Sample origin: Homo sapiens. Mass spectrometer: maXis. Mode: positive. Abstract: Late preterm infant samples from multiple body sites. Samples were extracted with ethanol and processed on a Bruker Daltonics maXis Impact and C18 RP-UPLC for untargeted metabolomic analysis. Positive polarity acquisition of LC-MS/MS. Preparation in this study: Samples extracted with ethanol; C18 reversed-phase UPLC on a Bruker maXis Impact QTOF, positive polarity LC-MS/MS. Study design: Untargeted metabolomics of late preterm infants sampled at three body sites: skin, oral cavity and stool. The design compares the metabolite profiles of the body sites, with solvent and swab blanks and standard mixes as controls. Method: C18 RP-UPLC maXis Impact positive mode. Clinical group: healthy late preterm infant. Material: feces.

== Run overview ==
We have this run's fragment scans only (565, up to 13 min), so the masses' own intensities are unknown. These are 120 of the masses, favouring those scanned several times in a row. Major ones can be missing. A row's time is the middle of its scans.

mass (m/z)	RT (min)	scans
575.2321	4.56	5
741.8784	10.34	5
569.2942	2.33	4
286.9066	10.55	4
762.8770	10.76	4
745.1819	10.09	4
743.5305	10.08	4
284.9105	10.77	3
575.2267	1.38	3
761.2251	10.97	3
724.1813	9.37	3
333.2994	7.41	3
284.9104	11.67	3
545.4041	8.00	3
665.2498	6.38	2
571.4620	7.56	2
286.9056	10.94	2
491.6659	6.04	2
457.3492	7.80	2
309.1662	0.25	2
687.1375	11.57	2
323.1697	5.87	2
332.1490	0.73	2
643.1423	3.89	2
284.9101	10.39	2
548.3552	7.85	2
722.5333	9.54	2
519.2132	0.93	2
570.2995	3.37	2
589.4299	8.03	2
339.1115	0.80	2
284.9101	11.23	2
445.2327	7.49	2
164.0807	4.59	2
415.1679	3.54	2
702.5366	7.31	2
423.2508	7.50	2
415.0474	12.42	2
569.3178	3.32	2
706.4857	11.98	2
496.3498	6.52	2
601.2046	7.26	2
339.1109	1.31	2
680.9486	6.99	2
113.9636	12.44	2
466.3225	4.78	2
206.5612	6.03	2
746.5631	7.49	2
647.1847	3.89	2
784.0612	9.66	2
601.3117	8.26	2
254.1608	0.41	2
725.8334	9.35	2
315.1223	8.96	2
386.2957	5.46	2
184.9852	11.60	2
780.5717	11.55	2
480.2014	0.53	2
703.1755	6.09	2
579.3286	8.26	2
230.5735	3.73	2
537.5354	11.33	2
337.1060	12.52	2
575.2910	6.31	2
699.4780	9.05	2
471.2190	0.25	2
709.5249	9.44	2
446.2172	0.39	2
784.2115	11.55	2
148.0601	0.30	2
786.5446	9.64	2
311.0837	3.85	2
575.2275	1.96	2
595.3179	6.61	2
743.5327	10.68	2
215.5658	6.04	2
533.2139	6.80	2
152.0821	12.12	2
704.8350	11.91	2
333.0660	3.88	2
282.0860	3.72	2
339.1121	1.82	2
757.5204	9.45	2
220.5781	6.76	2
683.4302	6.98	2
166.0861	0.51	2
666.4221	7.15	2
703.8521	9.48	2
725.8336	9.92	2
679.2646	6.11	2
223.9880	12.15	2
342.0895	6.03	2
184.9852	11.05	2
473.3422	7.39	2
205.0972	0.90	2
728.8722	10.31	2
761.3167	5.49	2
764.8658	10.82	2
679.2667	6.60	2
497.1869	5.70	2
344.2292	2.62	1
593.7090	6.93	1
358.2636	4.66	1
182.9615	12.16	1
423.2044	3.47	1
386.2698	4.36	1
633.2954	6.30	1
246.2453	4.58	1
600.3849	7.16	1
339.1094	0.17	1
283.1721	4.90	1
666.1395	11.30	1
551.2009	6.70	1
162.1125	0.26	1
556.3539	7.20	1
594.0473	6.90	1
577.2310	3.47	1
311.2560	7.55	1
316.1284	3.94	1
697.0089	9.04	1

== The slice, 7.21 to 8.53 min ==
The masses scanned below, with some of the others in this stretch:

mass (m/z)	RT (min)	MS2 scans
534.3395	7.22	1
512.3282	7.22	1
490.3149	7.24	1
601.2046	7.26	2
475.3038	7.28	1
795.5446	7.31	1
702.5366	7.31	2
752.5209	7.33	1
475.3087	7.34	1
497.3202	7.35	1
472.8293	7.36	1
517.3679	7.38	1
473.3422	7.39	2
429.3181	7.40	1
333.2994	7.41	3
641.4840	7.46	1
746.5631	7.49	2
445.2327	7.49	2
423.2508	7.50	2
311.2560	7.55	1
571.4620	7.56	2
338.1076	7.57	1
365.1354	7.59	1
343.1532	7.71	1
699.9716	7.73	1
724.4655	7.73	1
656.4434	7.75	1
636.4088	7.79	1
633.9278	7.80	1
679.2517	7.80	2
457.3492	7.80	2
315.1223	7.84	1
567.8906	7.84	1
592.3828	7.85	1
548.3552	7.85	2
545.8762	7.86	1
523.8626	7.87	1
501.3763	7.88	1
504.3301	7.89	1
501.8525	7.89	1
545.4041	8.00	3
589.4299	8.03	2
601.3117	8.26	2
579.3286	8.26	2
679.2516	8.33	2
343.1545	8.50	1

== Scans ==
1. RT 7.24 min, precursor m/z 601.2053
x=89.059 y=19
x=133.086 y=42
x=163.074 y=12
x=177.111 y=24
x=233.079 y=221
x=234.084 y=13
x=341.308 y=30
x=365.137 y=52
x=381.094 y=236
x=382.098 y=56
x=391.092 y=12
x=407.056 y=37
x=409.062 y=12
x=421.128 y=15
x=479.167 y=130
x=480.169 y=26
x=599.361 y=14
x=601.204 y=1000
Ion formula probably C25H38NaO15+. This spectrum alone may not be enough to confirm it.

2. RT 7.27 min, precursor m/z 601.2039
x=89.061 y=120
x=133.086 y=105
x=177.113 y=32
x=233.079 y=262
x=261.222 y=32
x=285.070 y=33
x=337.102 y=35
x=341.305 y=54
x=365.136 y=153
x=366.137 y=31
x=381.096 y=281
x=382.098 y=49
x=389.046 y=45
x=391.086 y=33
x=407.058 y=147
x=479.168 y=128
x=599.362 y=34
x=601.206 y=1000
Ion formula probably C25H38NaO15+. This spectrum alone may not be enough to confirm it.

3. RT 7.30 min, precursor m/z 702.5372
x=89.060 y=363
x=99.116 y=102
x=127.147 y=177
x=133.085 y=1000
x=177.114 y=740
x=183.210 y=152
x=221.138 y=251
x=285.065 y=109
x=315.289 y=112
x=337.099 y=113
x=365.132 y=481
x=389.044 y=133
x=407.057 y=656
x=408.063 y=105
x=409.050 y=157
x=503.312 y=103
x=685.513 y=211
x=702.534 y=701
Ion formula probably C35H76NO12+.
Peak assignments:
- 89.060 C4H9O2+
- 99.116 C7H15+
- 127.147 C9H19+
- 133.085 C6H13O3+
- 177.114 C8H17O4+
- 183.210 C13H27+
- 221.138 C10H21O5+
- 315.289 C19H39O3+
- 503.312 C22H47O12+
- 685.513 C35H73O12+ loss of NH3
- 702.534 precursor
Candidates for C35H72O12 [M+NH4]+, with the chance of each:
- CCCCCCCCCCCCCOCCOCCOCCOCCOCCOCCOCCOCCOCCOCCOCCO (0.34)
- CC(C)CCCCCCCCCCOCCOCCOCCOCCOCCOCCOCCOCCOCCOCCOCCO (0.04)
- none of these (0.62)

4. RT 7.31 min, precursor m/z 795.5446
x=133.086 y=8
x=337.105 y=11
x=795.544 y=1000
C39H80NaO14+; most likely C39H80O14 as [M+Na]+. No structure assigned. Another ion of the same compound would help confirm this.
Peak assignments:
- 133.086 C6H13O3+
- 795.544 precursor

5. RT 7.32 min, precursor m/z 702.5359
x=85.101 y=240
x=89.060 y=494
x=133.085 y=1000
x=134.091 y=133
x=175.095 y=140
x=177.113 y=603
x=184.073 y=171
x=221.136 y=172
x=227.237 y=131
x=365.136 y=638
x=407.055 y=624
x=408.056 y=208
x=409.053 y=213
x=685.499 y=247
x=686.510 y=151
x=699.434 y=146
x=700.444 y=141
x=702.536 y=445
Ion formula probably C35H76NO12+.
Peak assignments:
- 85.101 C6H13+
- 89.060 C4H9O2+
- 133.085 C6H13O3+
- 175.095 C8H15O4+
- 177.113 C8H17O4+
- 221.136 C10H21O5+
- 227.237 C15H31O+
- 686.510 C34H72NO12+ loss of CH4
- 702.536 precursor
Candidates for C35H72O12 [M+NH4]+, with the chance of each:
- CCCCCCCCCCCCCOCCOCCOCCOCCOCCOCCOCCOCCOCCOCCOCCO (0.34)
- CC(C)CCCCCCCCCCOCCOCCOCCOCCOCCOCCOCCOCCOCCOCCOCCO (0.04)
- none of these (0.62)

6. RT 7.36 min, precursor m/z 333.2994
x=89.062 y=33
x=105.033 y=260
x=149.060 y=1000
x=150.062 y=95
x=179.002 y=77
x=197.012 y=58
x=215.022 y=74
The ion is C19H41O4+. A better scan would help confirm this.

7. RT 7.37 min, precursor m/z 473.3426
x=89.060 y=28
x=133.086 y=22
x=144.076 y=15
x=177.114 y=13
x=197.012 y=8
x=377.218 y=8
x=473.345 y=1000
C24H50NaO7+; most likely C24H50O7 as [M+Na]+. No structure assigned. Class: Organooxygen compounds.
Candidates for C24H50O7 [M+Na]+, with the chance of each:
- Hexaethylene glycol monododecyl ether, CCCCCCCCCCCCOCCOCCOCCOCCOCCOCCO (0.46)
- none of these (0.54)

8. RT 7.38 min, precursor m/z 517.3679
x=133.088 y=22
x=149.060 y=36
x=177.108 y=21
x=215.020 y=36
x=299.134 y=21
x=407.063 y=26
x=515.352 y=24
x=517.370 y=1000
Ion formula probably C26H54NaO8+. A better scan would help confirm this.

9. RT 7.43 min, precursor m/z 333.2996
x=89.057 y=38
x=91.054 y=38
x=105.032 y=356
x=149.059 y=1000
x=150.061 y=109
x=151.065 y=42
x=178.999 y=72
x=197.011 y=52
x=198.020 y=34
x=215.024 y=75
Ion formula probably C19H41O4+. A better scan would help confirm this.

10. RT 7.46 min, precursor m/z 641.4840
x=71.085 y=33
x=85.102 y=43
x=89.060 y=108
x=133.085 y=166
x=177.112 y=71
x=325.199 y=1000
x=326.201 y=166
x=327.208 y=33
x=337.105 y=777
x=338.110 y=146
The ion is C33H69O11+. A better scan would help confirm this.
Peak assignments:
- 85.102 C6H13+
- 89.060 C4H9O2+
- 133.085 C6H13O3+
- 177.112 C8H17O4+

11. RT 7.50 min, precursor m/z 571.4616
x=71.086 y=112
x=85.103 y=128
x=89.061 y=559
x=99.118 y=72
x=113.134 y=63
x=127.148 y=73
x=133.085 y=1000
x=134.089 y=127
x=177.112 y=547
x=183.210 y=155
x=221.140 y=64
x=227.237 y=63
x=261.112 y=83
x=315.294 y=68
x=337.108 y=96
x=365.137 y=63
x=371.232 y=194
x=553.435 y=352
By mass alone: 127.148 C9H19+, 113.134 C8H17+, 99.118 C7H15+, 89.061 C4H9O2+, 85.103 C6H13+, 71.086 C5H11+.

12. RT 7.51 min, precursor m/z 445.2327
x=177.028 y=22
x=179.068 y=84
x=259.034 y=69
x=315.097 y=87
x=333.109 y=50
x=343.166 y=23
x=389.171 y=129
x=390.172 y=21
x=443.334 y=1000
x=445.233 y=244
Ion formula probably C20H39NaO7P+. Some main peaks are unassigned, so the spectrum may be mixed.

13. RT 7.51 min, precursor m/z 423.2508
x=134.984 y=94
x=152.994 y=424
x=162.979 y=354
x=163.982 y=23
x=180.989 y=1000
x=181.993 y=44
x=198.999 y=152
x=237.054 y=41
[M+H]+ of C20H39O7P; best candidate, uncertain: dibutyl 2-dibutoxyphosphorylbutanedioate, CCCCOC(=O)CC(C(=O)OCCCC)P(=O)(OCCCC)OCCCC. A better scan would help confirm this.
Peak assignments:
- 134.984 C3H4O4P+
- 152.994 C3H6O5P+
- 162.979 C4H4O5P+
- 180.989 C4H6O6P+
- 198.999 C4H8O7P+
- 237.054 C8H14O6P+
Candidates for C20H39O7P [M+H]+, with the chance of each:
- dibutyl 2-dibutoxyphosphorylbutanedioate, CCCCOC(=O)CC(C(=O)OCCCC)P(=O)(OCCCC)OCCCC (0.58)
- none of these (0.42)

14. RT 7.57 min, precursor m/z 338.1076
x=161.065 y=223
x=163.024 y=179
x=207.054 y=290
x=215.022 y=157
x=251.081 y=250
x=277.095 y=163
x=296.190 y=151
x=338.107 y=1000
Ion formula probably C18H18NaO5+. The selected precursor is its M+1 isotope peak.

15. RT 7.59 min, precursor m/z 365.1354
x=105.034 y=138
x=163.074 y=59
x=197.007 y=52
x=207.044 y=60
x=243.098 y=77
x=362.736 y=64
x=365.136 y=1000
[M+Na]+ of C20H22O5; a weak lead is Di(propylene glycol) dibenzoate, CC(COCC(C)OC(=O)c1ccccc1)OC(=O)c1ccccc1 or something close to it. A better scan would help confirm this.
Peak assignments:
- 105.034 C7H5O+
- 163.074 C8H12NaO2+
- 243.098 C13H16NaO3+
- 365.136 precursor
Candidates for C20H22O5 [M+Na]+, with the chance of each:
- Di(propylene glycol) dibenzoate, CC(COCC(C)OC(=O)c1ccccc1)OC(=O)c1ccccc1 (0.10)
- 3-(3-benzoyloxypropoxy)propyl benzoate, O=C(OCCCOCCCOC(=O)c1ccccc1)c1ccccc1 (0.05)
- 2-(2-benzoyloxypropoxy)propyl benzoate, CC(COC(=O)c1ccccc1)OCC(C)OC(=O)c1ccccc1 (0.04)
- [2-(benzoyloxymethyl)-2-(hydroxymethyl)butyl] benzoate, CCC(CO)(COC(=O)c1ccccc1)COC(=O)c1ccccc1 (0.03)
- none of these (0.78)

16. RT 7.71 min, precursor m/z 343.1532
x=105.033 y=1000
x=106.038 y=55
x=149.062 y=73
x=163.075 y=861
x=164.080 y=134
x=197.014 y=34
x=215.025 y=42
[M+H]+ of C20H22O5; best candidate, uncertain: Di(propylene glycol) dibenzoate, CC(COCC(C)OC(=O)c1ccccc1)OC(=O)c1ccccc1.
Peak assignments:
- 105.033 C7H5O+
- 149.062 C9H9O2+
- 163.075 C10H11O2+
Candidates for C20H22O5 [M+H]+, with the chance of each:
- Di(propylene glycol) dibenzoate, CC(COCC(C)OC(=O)c1ccccc1)OC(=O)c1ccccc1 (0.60)
- 2-(2-benzoyloxypropoxy)propyl benzoate, CC(COC(=O)c1ccccc1)OCC(C)OC(=O)c1ccccc1 (0.11)
- 3-(3-benzoyloxypropoxy)propyl benzoate, O=C(OCCCOCCCOC(=O)c1ccccc1)c1ccccc1 (0.10)
- 2-(1-benzoyloxypropan-2-yloxy)propyl benzoate, CC(COC(=O)c1ccccc1)OC(C)COC(=O)c1ccccc1 (0.09)
- none of these (0.10)

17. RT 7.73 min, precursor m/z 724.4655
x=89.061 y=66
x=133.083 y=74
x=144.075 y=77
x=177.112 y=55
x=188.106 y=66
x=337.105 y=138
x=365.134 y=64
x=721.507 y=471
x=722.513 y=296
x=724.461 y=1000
By mass alone: 144.075 C5H10N3O2+, 89.061 C4H9O2+.

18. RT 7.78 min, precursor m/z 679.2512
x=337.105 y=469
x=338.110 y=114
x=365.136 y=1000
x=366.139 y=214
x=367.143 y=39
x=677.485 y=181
Formula candidates: C40H39O10+, score 0.11.

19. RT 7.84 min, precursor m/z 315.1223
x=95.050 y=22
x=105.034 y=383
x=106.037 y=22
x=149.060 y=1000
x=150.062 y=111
[M+H]+ of C18H18O5; probably Diethylene glycol dibenzoate, O=C(OCCOCCOC(=O)c1ccccc1)c1ccccc1 or a near isomer.
Peak assignments:
- 105.034 C7H5O+
- 149.060 C9H9O2+
Candidates for C18H18O5 [M+H]+, with the chance of each:
- Diethylene glycol dibenzoate, O=C(OCCOCCOC(=O)c1ccccc1)c1ccccc1 (0.42)
- none of these (0.58)

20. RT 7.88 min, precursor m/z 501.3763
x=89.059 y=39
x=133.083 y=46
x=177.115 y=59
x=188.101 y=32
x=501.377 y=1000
Ion formula probably C26H54NaO7+. Another ion of the same compound would help confirm this.

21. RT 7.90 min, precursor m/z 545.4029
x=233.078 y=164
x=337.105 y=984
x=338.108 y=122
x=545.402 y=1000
Ion formula probably C28H58NaO8+. Another ion of the same compound would help confirm this.

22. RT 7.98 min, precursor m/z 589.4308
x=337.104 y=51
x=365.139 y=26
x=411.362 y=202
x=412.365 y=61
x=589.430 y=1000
[M+Na]+ of C30H62O9; a weak lead is CCCCCCCCCCCCCCOCCOCCOCCOCCOCCOCCOCCOCCO or something close to it. Another ion of the same compound would help confirm this.

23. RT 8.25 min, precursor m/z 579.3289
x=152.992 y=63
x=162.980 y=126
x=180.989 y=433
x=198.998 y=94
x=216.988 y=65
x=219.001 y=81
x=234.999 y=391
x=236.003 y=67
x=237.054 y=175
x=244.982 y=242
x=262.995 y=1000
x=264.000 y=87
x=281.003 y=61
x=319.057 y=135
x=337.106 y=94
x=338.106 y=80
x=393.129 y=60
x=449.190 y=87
Ion formula probably C28H52O10P+.
Peak assignments:
- 162.980 C4H4O5P+
- 180.989 C4H6O6P+
- 216.988 C7H6O6P+
- 234.999 C7H8O7P+
- 337.106 C13H22O8P+
- 393.129 C16H26O9P+
- 449.190 C20H34O9P+

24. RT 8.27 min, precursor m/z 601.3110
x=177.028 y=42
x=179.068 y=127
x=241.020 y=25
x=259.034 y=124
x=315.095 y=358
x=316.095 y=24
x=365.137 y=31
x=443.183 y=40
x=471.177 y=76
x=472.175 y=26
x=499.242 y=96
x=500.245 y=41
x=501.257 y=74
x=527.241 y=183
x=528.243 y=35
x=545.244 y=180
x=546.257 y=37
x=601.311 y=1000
C28H51NaO10P+; most likely C28H51O10P as [M+Na]+. No structure assigned.
Peak assignments:
- 177.028 C4H11NaO4P+
- 179.068 C8H12NaO3+
- 443.183 C19H33NaO8P+
- 471.177 C20H33NaO9P+
- 527.241 C24H41NaO9P+ loss of C4H10O
- 545.244 C24H43NaO10P+ loss of C4H8
- 601.311 precursor

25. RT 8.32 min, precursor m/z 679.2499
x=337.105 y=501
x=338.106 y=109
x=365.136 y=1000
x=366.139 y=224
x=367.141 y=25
Formula candidates: C29H43O18+, score 0.10.

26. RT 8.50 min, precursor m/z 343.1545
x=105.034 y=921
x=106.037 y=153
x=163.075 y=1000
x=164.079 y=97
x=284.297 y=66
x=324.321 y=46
[M+H]+ of C20H22O5; best candidate, uncertain: Di(propylene glycol) dibenzoate, CC(COCC(C)OC(=O)c1ccccc1)OC(=O)c1ccccc1.
Peak assignments:
- 105.034 C7H5O+
- 163.075 C10H11O2+
Candidates for C20H22O5 [M+H]+, with the chance of each:
- Di(propylene glycol) dibenzoate, CC(COCC(C)OC(=O)c1ccccc1)OC(=O)c1ccccc1 (0.61)
- 2-(2-benzoyloxypropoxy)propyl benzoate, CC(COC(=O)c1ccccc1)OCC(C)OC(=O)c1ccccc1 (0.11)
- 3-(3-benzoyloxypropoxy)propyl benzoate, O=C(OCCCOCCCOC(=O)c1ccccc1)c1ccccc1 (0.10)
- 2-(1-benzoyloxypropan-2-yloxy)propyl benzoate, CC(COC(=O)c1ccccc1)OC(C)COC(=O)c1ccccc1 (0.09)
- none of these (0.09)

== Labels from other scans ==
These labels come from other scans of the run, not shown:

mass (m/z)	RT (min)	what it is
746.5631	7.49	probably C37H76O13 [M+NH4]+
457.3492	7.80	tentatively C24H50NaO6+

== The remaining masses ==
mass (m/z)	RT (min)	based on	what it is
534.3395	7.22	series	probably an ethoxylated polymer, one of a series with steps of C2H4O
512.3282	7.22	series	probably an ethoxylated polymer, one of a series with steps of C2H4O
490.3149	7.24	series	probably an ethoxylated polymer, one of a series with steps of C2H4O
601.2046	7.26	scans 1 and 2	tentatively C25H38NaO15+
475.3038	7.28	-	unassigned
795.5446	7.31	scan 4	probably C39H80O14 [M+Na]+
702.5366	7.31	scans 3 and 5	tentatively C35H76NO12+
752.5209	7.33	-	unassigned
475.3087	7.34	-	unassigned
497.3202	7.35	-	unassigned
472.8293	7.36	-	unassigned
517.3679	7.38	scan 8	tentatively C26H54NaO8+
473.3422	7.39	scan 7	probably C24H50O7 [M+Na]+
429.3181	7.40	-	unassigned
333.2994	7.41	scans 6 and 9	probably C19H41O4+
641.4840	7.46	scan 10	probably C33H69O11+
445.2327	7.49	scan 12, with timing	probably [M+Na]+ of the molecule that gives 423.2508 (tentatively dibutyl 2-dibutoxyphosphorylbutanedioate), usually a lab contaminant
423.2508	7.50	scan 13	tentatively dibutyl 2-dibutoxyphosphorylbutanedioate, C20H39O7P [M+H]+, usually a lab contaminant
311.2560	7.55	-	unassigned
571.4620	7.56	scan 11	unassigned
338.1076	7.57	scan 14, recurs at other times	perhaps an isotope peak of C18H18NaO5+ (perhaps background, or a peak's tail)
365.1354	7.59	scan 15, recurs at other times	tentatively Di(propylene glycol) dibenzoate or an isomer, C20H22O5 [M+Na]+, usually a lab contaminant (perhaps background, or a peak's tail)
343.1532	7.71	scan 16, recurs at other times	tentatively Di(propylene glycol) dibenzoate, C20H22O5 [M+H]+, usually a lab contaminant (perhaps background, or a peak's tail)
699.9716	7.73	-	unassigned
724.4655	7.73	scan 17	unassigned
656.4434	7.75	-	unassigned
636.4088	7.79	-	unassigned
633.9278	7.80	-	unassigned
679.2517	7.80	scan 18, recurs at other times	unassigned (perhaps background, or a peak's tail)
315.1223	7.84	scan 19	likely Diethylene glycol dibenzoate or an isomer, C18H18O5 [M+H]+, usually a lab contaminant
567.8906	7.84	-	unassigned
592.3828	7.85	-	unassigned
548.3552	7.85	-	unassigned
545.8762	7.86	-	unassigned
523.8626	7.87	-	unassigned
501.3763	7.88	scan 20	tentatively C26H54NaO7+
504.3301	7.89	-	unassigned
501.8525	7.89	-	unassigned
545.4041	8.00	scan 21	tentatively C28H58NaO8+
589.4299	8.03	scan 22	tentatively CCCCCCCCCCCCCCOCCOCCOCCOCCOCCOCCOCCOCCO or an isomer, C30H62O9 [M+Na]+, usually a lab contaminant
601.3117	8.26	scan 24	probably C28H51O10P [M+Na]+
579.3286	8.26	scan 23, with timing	probably [M+H]+ of the molecule that gives 601.3117 (C28H51O10P)
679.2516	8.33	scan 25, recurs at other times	unassigned (perhaps background, or a peak's tail)
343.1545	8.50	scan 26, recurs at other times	tentatively Di(propylene glycol) dibenzoate, C20H22O5 [M+H]+, usually a lab contaminant (perhaps background, or a peak's tail)

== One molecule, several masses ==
- At 7.50 min, 2 masses probably come from one molecule, tentatively dibutyl 2-dibutoxyphosphorylbutanedioate (C20H39O7P), usually a lab contaminant: 423.2508 [M+H]+ and 445.2327 [M+Na]+.
- At 8.26 min, 2 masses probably come from one molecule, C28H51O10P: 601.3117 [M+Na]+ and 579.3286 [M+H]+.